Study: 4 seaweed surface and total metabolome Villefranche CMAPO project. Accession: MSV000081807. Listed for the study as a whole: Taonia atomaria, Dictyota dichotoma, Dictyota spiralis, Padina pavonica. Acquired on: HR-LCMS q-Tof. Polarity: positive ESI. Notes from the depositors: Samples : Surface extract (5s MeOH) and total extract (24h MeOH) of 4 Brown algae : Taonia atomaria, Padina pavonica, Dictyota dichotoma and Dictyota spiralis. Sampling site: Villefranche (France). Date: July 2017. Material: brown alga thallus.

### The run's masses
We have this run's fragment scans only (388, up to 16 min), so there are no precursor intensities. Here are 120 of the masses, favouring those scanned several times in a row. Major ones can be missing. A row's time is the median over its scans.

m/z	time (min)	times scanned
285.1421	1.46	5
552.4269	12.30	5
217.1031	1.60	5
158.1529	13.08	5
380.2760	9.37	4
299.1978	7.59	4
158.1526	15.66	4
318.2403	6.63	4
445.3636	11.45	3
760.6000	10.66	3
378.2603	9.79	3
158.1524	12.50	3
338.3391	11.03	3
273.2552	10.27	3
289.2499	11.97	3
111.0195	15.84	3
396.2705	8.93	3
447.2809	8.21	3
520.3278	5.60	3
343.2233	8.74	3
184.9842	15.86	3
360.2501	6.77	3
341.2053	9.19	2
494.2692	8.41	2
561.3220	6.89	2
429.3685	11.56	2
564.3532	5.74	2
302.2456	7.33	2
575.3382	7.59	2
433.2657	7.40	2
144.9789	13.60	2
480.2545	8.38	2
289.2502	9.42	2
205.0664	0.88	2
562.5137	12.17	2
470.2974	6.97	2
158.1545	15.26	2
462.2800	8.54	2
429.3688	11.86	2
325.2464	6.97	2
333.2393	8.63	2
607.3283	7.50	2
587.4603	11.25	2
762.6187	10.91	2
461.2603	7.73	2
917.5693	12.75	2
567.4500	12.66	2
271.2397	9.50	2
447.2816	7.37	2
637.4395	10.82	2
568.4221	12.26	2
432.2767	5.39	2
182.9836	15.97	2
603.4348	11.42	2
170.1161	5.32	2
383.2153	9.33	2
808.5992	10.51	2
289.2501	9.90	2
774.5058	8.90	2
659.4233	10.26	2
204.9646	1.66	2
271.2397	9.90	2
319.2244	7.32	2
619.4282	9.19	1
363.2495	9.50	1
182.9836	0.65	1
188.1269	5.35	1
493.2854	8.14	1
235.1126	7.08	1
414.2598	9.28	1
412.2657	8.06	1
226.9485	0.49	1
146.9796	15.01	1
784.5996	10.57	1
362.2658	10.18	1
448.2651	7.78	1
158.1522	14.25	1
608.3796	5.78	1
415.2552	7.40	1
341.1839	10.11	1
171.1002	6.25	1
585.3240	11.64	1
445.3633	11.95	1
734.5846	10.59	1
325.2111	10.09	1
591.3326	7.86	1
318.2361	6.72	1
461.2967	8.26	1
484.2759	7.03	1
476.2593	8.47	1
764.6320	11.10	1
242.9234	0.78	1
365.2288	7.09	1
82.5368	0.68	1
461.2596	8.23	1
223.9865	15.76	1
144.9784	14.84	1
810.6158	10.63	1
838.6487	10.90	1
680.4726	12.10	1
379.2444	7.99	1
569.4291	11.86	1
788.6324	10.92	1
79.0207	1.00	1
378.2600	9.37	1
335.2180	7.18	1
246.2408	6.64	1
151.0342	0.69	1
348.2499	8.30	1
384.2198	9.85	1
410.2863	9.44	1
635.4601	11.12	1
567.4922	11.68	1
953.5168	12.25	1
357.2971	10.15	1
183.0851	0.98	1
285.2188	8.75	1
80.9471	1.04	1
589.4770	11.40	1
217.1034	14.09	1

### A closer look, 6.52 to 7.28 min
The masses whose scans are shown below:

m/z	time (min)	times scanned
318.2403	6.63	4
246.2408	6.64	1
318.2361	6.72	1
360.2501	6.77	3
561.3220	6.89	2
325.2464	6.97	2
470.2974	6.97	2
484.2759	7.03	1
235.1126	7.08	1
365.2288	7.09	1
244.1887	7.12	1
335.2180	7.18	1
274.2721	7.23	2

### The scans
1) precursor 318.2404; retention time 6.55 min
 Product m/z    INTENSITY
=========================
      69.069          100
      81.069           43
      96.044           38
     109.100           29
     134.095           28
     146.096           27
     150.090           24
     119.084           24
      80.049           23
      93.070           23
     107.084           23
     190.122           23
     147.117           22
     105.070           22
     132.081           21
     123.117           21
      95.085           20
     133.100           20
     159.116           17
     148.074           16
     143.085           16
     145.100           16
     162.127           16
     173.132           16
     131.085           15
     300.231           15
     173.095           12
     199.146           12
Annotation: Likely formula C20H31NO2 ([M+H]+, ion C20H32NO2+).
Annotated peaks:
69.069 = C5H9+
80.049 = C5H6N+
81.069 = C6H9+
93.070 = C7H9+
95.085 = C7H11+
96.044 = C5H6NO+
105.070 = C8H9+
107.084 = C8H11+
109.100 = C8H13+
119.084 = C9H11+
131.085 = C10H11+
132.081 = C9H10N+
134.095 = C9H12N+
143.085 = C11H11+
146.096 = C10H12N+
147.117 = C11H15+
150.090 = C9H12NO+
159.116 = C12H15+
162.127 = C11H16N+
173.095 = C12H13O+
173.132 = C13H17+
190.122 = C12H16NO+
199.146 = C15H19+
300.231 = C20H30NO+
Possible structures for C20H31NO2 [M+H]+ (probability):
CC(C)=CCCC(C)C1C2=C(C(=O)NC2)C2CC2C(C)CC1O (0.16)
CC(C)(O)C(=O)CC12CCC3C(C)(C)CCCC3(C)C1=CC=N2 (0.05)
something else (0.79)

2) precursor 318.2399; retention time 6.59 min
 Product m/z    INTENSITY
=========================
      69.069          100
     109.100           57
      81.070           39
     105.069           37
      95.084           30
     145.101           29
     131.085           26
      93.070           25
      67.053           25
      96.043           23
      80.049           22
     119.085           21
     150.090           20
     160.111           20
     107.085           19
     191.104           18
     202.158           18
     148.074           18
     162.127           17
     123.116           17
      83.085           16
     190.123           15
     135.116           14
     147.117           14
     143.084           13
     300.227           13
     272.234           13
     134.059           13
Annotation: Likely formula C20H31NO2 ([M+H]+, ion C20H32NO2+).
Annotated peaks:
67.053 = C5H7+
69.069 = C5H9+
80.049 = C5H6N+
81.070 = C6H9+
83.085 = C6H11+
93.070 = C7H9+
95.084 = C7H11+
96.043 = C5H6NO+
105.069 = C8H9+
107.085 = C8H11+
109.100 = C8H13+
119.085 = C9H11+
123.116 = C9H15+
131.085 = C10H11+
134.059 = C8H8NO+
135.116 = C10H15+
143.084 = C11H11+
147.117 = C11H15+
148.074 = C9H10NO+
150.090 = C9H12NO+
160.111 = C11H14N+
162.127 = C11H16N+
202.158 = C14H20N+
Possible structures for C20H31NO2 [M+H]+ (probability):
CC(C)=CCCC(C)C1C2=C(C(=O)NC2)C2CC2C(C)CC1O (0.16)
CC(C)(O)C(=O)CC12CCC3C(C)(C)CCCC3(C)C1=CC=N2 (0.05)
something else (0.79)

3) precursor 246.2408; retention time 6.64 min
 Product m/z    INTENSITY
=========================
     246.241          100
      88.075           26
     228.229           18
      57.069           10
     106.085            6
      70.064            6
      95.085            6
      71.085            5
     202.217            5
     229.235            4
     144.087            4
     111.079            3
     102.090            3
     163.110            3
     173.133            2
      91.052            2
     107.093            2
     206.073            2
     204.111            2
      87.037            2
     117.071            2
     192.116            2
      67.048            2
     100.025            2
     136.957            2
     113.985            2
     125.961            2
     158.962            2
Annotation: Likely formula C14H31NO2 ([M+H]+, ion C14H32NO2+).
Annotated peaks:
57.069 = C4H9+
70.064 = C4H8N+
71.085 = C5H11+
88.075 = C4H10NO+
95.085 = C7H11+
106.085 = C4H12NO2+
111.079 = C7H11O+
246.241 = precursor
Possible structures (probability):
2-[decyl(2-hydroxyethyl)amino]ethanol, CCCCCCCCCCN(CCO)CCO as [M+H]+ (0.34)
Myristic acid, CCCCCCCCCCCCCC(=O)O as [M+NH4]+ (0.32)
something else (0.34)

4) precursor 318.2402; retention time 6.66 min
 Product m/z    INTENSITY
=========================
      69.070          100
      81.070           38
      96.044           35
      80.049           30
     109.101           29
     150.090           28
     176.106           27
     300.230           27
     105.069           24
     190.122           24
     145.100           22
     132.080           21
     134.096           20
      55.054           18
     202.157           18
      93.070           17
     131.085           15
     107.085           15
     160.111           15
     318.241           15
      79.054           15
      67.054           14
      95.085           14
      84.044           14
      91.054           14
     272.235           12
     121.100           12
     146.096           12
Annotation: Likely formula C20H31NO2 ([M+H]+, ion C20H32NO2+).
Annotated peaks:
55.054 = C4H7+
67.054 = C5H7+
69.070 = C5H9+
79.054 = C6H7+
80.049 = C5H6N+
81.070 = C6H9+
84.044 = C4H6NO+
91.054 = C7H7+
93.070 = C7H9+
95.085 = C7H11+
96.044 = C5H6NO+
105.069 = C8H9+
107.085 = C8H11+
109.101 = C8H13+
131.085 = C10H11+
132.080 = C9H10N+
134.096 = C9H12N+
146.096 = C10H12N+
150.090 = C9H12NO+
160.111 = C11H14N+
176.106 = C11H14NO+
190.122 = C12H16NO+
202.157 = C14H20N+
272.235 = C19H30N+
300.230 = C20H30NO+
318.241 = precursor
Possible structures for C20H31NO2 [M+H]+ (probability):
CC(C)=CCCC(C)C1C2=C(C(=O)NC2)C2CC2C(C)CC1O (0.16)
CC(C)(O)C(=O)CC12CCC3C(C)(C)CCCC3(C)C1=CC=N2 (0.05)
something else (0.79)

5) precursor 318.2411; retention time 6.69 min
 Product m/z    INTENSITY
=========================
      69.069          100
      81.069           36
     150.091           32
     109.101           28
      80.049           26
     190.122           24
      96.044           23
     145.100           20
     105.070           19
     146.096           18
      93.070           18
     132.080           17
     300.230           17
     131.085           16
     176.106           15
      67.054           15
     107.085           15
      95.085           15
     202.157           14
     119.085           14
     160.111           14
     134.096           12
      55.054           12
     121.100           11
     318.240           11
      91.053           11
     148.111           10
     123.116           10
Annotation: Likely formula C20H31NO2 ([M+H]+, ion C20H32NO2+).
Annotated peaks:
55.054 = C4H7+
67.054 = C5H7+
69.069 = C5H9+
80.049 = C5H6N+
81.069 = C6H9+
91.053 = C7H7+
93.070 = C7H9+
95.085 = C7H11+
96.044 = C5H6NO+
105.070 = C8H9+
107.085 = C8H11+
109.101 = C8H13+
119.085 = C9H11+
123.116 = C9H15+
131.085 = C10H11+
132.080 = C9H10N+
134.096 = C9H12N+
146.096 = C10H12N+
148.111 = C10H14N+
150.091 = C9H12NO+
160.111 = C11H14N+
176.106 = C11H14NO+
190.122 = C12H16NO+
202.157 = C14H20N+
300.230 = C20H30NO+
318.240 = precursor
Possible structures for C20H31NO2 [M+H]+ (probability):
CC(C)=CCCC(C)C1C2=C(C(=O)NC2)C2CC2C(C)CC1O (0.16)
CC(C)(O)C(=O)CC12CCC3C(C)(C)CCCC3(C)C1=CC=N2 (0.05)
something else (0.79)

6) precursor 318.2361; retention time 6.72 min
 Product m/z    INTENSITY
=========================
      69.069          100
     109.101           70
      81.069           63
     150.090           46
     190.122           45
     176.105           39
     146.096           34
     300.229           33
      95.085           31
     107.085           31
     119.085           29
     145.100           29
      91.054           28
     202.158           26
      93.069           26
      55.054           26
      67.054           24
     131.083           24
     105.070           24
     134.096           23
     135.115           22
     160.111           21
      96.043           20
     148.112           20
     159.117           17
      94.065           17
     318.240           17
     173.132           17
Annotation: Ion C15H32N3O4+; neutral C15H31N3O4, RDBE 2; structure open.
Annotated peaks:
55.054 = C4H7+
67.054 = C5H7+
69.069 = C5H9+
81.069 = C6H9+
91.054 = C7H7+
93.069 = C7H9+
94.065 = C6H8N+
95.085 = C7H11+
105.070 = C8H9+
107.085 = C8H11+
109.101 = C8H13+
119.085 = C9H11+
134.096 = C9H12N+
146.096 = C10H12N+
148.112 = C10H14N+
150.090 = C9H12NO+
159.117 = C12H15+
160.111 = C11H14N+
173.132 = C13H17+
190.122 = C12H16NO+
202.158 = C14H20N+
318.240 = precursor

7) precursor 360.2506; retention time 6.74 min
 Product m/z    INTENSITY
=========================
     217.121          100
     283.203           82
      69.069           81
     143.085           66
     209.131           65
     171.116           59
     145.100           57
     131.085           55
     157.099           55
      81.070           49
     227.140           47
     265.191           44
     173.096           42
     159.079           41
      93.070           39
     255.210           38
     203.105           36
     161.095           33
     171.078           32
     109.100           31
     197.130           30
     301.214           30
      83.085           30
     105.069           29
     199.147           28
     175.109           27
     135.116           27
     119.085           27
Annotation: The ion is C22H34NO3+.
Annotated peaks:
69.069 = C5H9+
81.070 = C6H9+
83.085 = C6H11+
93.070 = C7H9+
105.069 = C8H9+
109.100 = C8H13+
119.085 = C9H11+
131.085 = C10H11+
135.116 = C10H15+
143.085 = C11H11+
159.079 = C11H11O+
161.095 = C11H13O+
171.116 = C13H15+
173.096 = C12H13O+
199.147 = C15H19+
203.105 = C13H15O2+
217.121 = C14H17O2+
255.210 = C19H27+
283.203 = C20H27O+
301.214 = C20H29O2+

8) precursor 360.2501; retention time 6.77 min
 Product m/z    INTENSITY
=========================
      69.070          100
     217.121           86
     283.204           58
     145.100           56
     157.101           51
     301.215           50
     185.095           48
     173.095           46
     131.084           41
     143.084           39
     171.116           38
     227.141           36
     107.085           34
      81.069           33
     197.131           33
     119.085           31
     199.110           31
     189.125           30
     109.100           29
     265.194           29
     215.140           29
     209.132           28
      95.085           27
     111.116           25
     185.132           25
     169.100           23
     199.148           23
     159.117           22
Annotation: The ion is C22H34NO3+.
Annotated peaks:
69.070 = C5H9+
81.069 = C6H9+
95.085 = C7H11+
107.085 = C8H11+
109.100 = C8H13+
111.116 = C8H15+
119.085 = C9H11+
131.084 = C10H11+
143.084 = C11H11+
157.101 = C12H13+
159.117 = C12H15+
169.100 = C13H13+
171.116 = C13H15+
173.095 = C12H13O+
185.095 = C13H13O+
185.132 = C14H17+
189.125 = C13H17O+
197.131 = C15H17+
199.110 = C14H15O+
217.121 = C14H17O2+
227.141 = C16H19O+
265.194 = C20H25+
283.204 = C20H27O+
301.215 = C20H29O2+

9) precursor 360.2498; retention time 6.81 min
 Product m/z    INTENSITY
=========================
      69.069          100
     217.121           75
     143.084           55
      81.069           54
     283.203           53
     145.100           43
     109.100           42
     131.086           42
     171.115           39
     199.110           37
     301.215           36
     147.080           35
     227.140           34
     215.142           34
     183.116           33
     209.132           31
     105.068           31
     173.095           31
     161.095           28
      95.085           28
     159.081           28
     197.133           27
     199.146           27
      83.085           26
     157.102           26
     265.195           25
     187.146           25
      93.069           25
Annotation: The ion is C22H34NO3+.
Annotated peaks:
69.069 = C5H9+
81.069 = C6H9+
83.085 = C6H11+
93.069 = C7H9+
95.085 = C7H11+
105.068 = C8H9+
109.100 = C8H13+
143.084 = C11H11+
147.080 = C10H11O+
161.095 = C11H13O+
171.115 = C13H15+
173.095 = C12H13O+
183.116 = C14H15+
199.110 = C14H15O+
199.146 = C15H19+
215.142 = C15H19O+
217.121 = C14H17O2+
283.203 = C20H27O+
301.215 = C20H29O2+

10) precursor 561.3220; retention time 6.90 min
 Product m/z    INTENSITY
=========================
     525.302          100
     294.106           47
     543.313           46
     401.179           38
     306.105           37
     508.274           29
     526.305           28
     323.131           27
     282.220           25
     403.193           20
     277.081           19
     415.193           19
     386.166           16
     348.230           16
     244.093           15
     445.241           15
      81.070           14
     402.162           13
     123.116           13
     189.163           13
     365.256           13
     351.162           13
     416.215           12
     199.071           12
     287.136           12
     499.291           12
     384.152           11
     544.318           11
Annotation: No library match. Formula: undetermined. Losses from the precursor: H2O to 543.313, 2 H2O to 525.302. By mass alone: 123.116 C9H15+, 81.070 C6H9+.

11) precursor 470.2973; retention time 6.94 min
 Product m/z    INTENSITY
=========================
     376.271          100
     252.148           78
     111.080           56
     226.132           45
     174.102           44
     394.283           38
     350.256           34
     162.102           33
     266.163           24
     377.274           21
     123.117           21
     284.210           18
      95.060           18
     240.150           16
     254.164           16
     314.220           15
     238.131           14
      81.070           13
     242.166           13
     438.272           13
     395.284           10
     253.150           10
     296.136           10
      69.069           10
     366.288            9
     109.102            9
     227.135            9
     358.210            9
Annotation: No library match. Ranked ion formulas (unconfirmed): C27H40N3O4+ 0.43. Losses from the precursor: CH4O to 438.272. By mass alone: 123.117 C9H15+, 111.080 C7H11O+, 95.060 C5H7N2+, 81.070 C6H9+, 69.069 C5H9+.

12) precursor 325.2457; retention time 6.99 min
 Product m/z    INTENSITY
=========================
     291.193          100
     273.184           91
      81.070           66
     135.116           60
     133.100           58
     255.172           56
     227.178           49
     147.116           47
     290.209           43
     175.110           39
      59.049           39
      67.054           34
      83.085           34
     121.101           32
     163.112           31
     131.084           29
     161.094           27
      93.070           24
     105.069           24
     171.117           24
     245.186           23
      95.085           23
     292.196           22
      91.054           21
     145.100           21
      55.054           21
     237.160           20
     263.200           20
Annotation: Tentative composition C18H33N2O3+. The call may need more than this one scan.
Annotated peaks:
55.054 = C4H7+
59.049 = C3H7O+
67.054 = C5H7+
81.070 = C6H9+
83.085 = C6H11+
91.054 = C7H7+
95.085 = C7H11+
105.069 = C8H9+
131.084 = C10H11+
135.116 = C10H15+
147.116 = C11H15+
163.112 = C11H15O+
171.117 = C13H15+
175.110 = C12H15O+
227.178 = C17H23+
263.200 = C17H27O2+
290.209 = C18H28NO2+

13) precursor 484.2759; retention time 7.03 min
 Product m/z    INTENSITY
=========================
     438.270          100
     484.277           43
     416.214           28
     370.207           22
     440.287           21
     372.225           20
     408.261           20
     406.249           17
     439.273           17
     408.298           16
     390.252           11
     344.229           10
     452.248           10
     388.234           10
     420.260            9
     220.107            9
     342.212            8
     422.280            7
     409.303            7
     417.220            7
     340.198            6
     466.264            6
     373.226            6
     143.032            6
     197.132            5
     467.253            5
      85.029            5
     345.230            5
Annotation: Tentative composition C27H38N3O5+.
Annotated peaks:
85.029 = C4H5O2+
143.032 = C6H7O4+
197.132 = C15H17+
220.107 = C11H14N3O2+
372.225 = C21H30N3O3+
388.234 = C25H30N3O+
390.252 = C25H32N3O+
408.261 = C25H34N3O2+
416.214 = C22H30N3O5+
438.270 = C26H36N3O3+
440.287 = C26H38N3O3+
467.253 = C27H35N2O5+
484.277 = precursor

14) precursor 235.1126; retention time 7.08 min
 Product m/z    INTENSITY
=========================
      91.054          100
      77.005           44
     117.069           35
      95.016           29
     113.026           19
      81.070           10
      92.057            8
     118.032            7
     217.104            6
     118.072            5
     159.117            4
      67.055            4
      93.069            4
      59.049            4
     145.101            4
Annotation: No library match. Ranked ion formulas (unconfirmed): C14H19OS+ 0.54. If C14H19OS+: peaks explained: 159.117 C12H15+, 117.069 C9H9+, 93.069 C7H9+, 91.054 C7H7+, 81.070 C6H9+, 77.005 C2H5OS+, 67.055 C5H7+.

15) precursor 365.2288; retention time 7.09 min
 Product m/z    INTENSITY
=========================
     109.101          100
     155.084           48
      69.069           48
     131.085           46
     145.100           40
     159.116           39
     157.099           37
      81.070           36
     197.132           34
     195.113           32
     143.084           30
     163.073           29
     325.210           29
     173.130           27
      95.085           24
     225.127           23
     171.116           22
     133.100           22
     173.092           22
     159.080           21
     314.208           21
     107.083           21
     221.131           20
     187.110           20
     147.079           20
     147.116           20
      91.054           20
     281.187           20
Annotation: The ion is C21H33O5+.
Annotated peaks:
69.069 = C5H9+
81.070 = C6H9+
91.054 = C7H7+
95.085 = C7H11+
109.101 = C8H13+
131.085 = C10H11+
143.084 = C11H11+
147.079 = C10H11O+
147.116 = C11H15+
155.084 = C12H11+
159.080 = C11H11O+
159.116 = C12H15+
171.116 = C13H15+
187.110 = C13H15O+
197.132 = C15H17+
281.187 = C20H25O+

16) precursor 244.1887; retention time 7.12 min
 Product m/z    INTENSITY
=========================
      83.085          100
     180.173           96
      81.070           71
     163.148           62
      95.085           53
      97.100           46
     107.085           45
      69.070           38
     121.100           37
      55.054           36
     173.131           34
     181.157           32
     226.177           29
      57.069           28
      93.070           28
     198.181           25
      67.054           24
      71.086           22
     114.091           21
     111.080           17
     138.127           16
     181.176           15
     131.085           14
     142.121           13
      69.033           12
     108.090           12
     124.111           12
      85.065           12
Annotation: Level 3: related to the [M+H]+ ion of Brassylic acid, O=C(O)CCCCCCCCCCCC(=O)O, with +HN -O (-0.9840 Da). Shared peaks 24, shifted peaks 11. So [M+H]+ of C13H25NO3. Probably O replaced by NH (such as acid to amide); the site is not known. The link is tentative.
Annotated peaks:
55.054 = C4H7+
57.069 = C4H9+
67.054 = C5H7+
69.070 = C5H9+
71.086 = C5H11+
81.070 = C6H9+
83.085 = C6H11+
85.065 = C5H9O+
93.070 = C7H9+
95.085 = C7H11+
97.100 = C7H13+
107.085 = C8H11+
111.080 = C7H11O+
114.091 = C6H12NO+
124.111 = C8H14N+
131.085 = C10H11+
138.127 = C9H16N+
142.121 = C8H16NO+
163.148 = C12H19+
173.131 = C13H17+
180.173 = C12H22N+
181.157 = C12H21O+

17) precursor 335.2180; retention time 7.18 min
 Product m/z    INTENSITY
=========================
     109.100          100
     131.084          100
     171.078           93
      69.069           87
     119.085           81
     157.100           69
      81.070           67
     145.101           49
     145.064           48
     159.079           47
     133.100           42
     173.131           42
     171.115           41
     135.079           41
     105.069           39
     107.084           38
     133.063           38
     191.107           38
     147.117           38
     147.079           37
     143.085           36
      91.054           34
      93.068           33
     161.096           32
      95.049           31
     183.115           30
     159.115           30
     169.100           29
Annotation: Likely formula C20H30O4 ([M+H]+, ion C20H31O4+).
Annotated peaks:
69.069 = C5H9+
81.070 = C6H9+
91.054 = C7H7+
95.049 = C6H7O+
105.069 = C8H9+
107.084 = C8H11+
109.100 = C8H13+
119.085 = C9H11+
131.084 = C10H11+
133.063 = C9H9O+
135.079 = C9H11O+
143.085 = C11H11+
145.064 = C10H9O+
147.079 = C10H11O+
147.117 = C11H15+
157.100 = C12H13+
159.079 = C11H11O+
161.096 = C11H13O+
169.100 = C13H13+
173.131 = C13H17+
183.115 = C14H15+

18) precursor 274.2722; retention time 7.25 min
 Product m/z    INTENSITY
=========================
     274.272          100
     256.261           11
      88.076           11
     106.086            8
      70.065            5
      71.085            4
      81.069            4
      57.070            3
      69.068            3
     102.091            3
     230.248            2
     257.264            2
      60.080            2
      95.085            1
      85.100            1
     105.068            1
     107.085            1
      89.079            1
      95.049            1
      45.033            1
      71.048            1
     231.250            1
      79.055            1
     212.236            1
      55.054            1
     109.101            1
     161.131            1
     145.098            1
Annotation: The ion is C16H36NO2+.
Annotated peaks:
45.033 = C2H5O+
55.054 = C4H7+
57.070 = C4H9+
71.048 = C4H7O+
71.085 = C5H11+
79.055 = C6H7+
81.069 = C6H9+
85.100 = C6H13+
95.085 = C7H11+
107.085 = C8H11+
109.101 = C8H13+
212.236 = C14H30N+
256.261 = C16H34NO+
274.272 = precursor

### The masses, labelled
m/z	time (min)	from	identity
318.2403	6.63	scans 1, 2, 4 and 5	probably C20H31NO2 [M+H]+
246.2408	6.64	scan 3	probably C14H31NO2 [M+H]+
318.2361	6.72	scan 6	C15H32N3O4+
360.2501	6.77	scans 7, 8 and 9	C22H34NO3+
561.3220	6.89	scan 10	unknown
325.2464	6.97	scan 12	tentatively C18H33N2O3+
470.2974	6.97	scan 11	unknown
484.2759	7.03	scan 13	tentatively C27H38N3O5+
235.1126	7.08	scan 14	unknown
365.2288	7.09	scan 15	C21H33O5+
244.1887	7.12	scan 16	probably C13H25NO3 [M+H]+
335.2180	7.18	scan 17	probably C20H30O4 [M+H]+
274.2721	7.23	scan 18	C16H36NO2+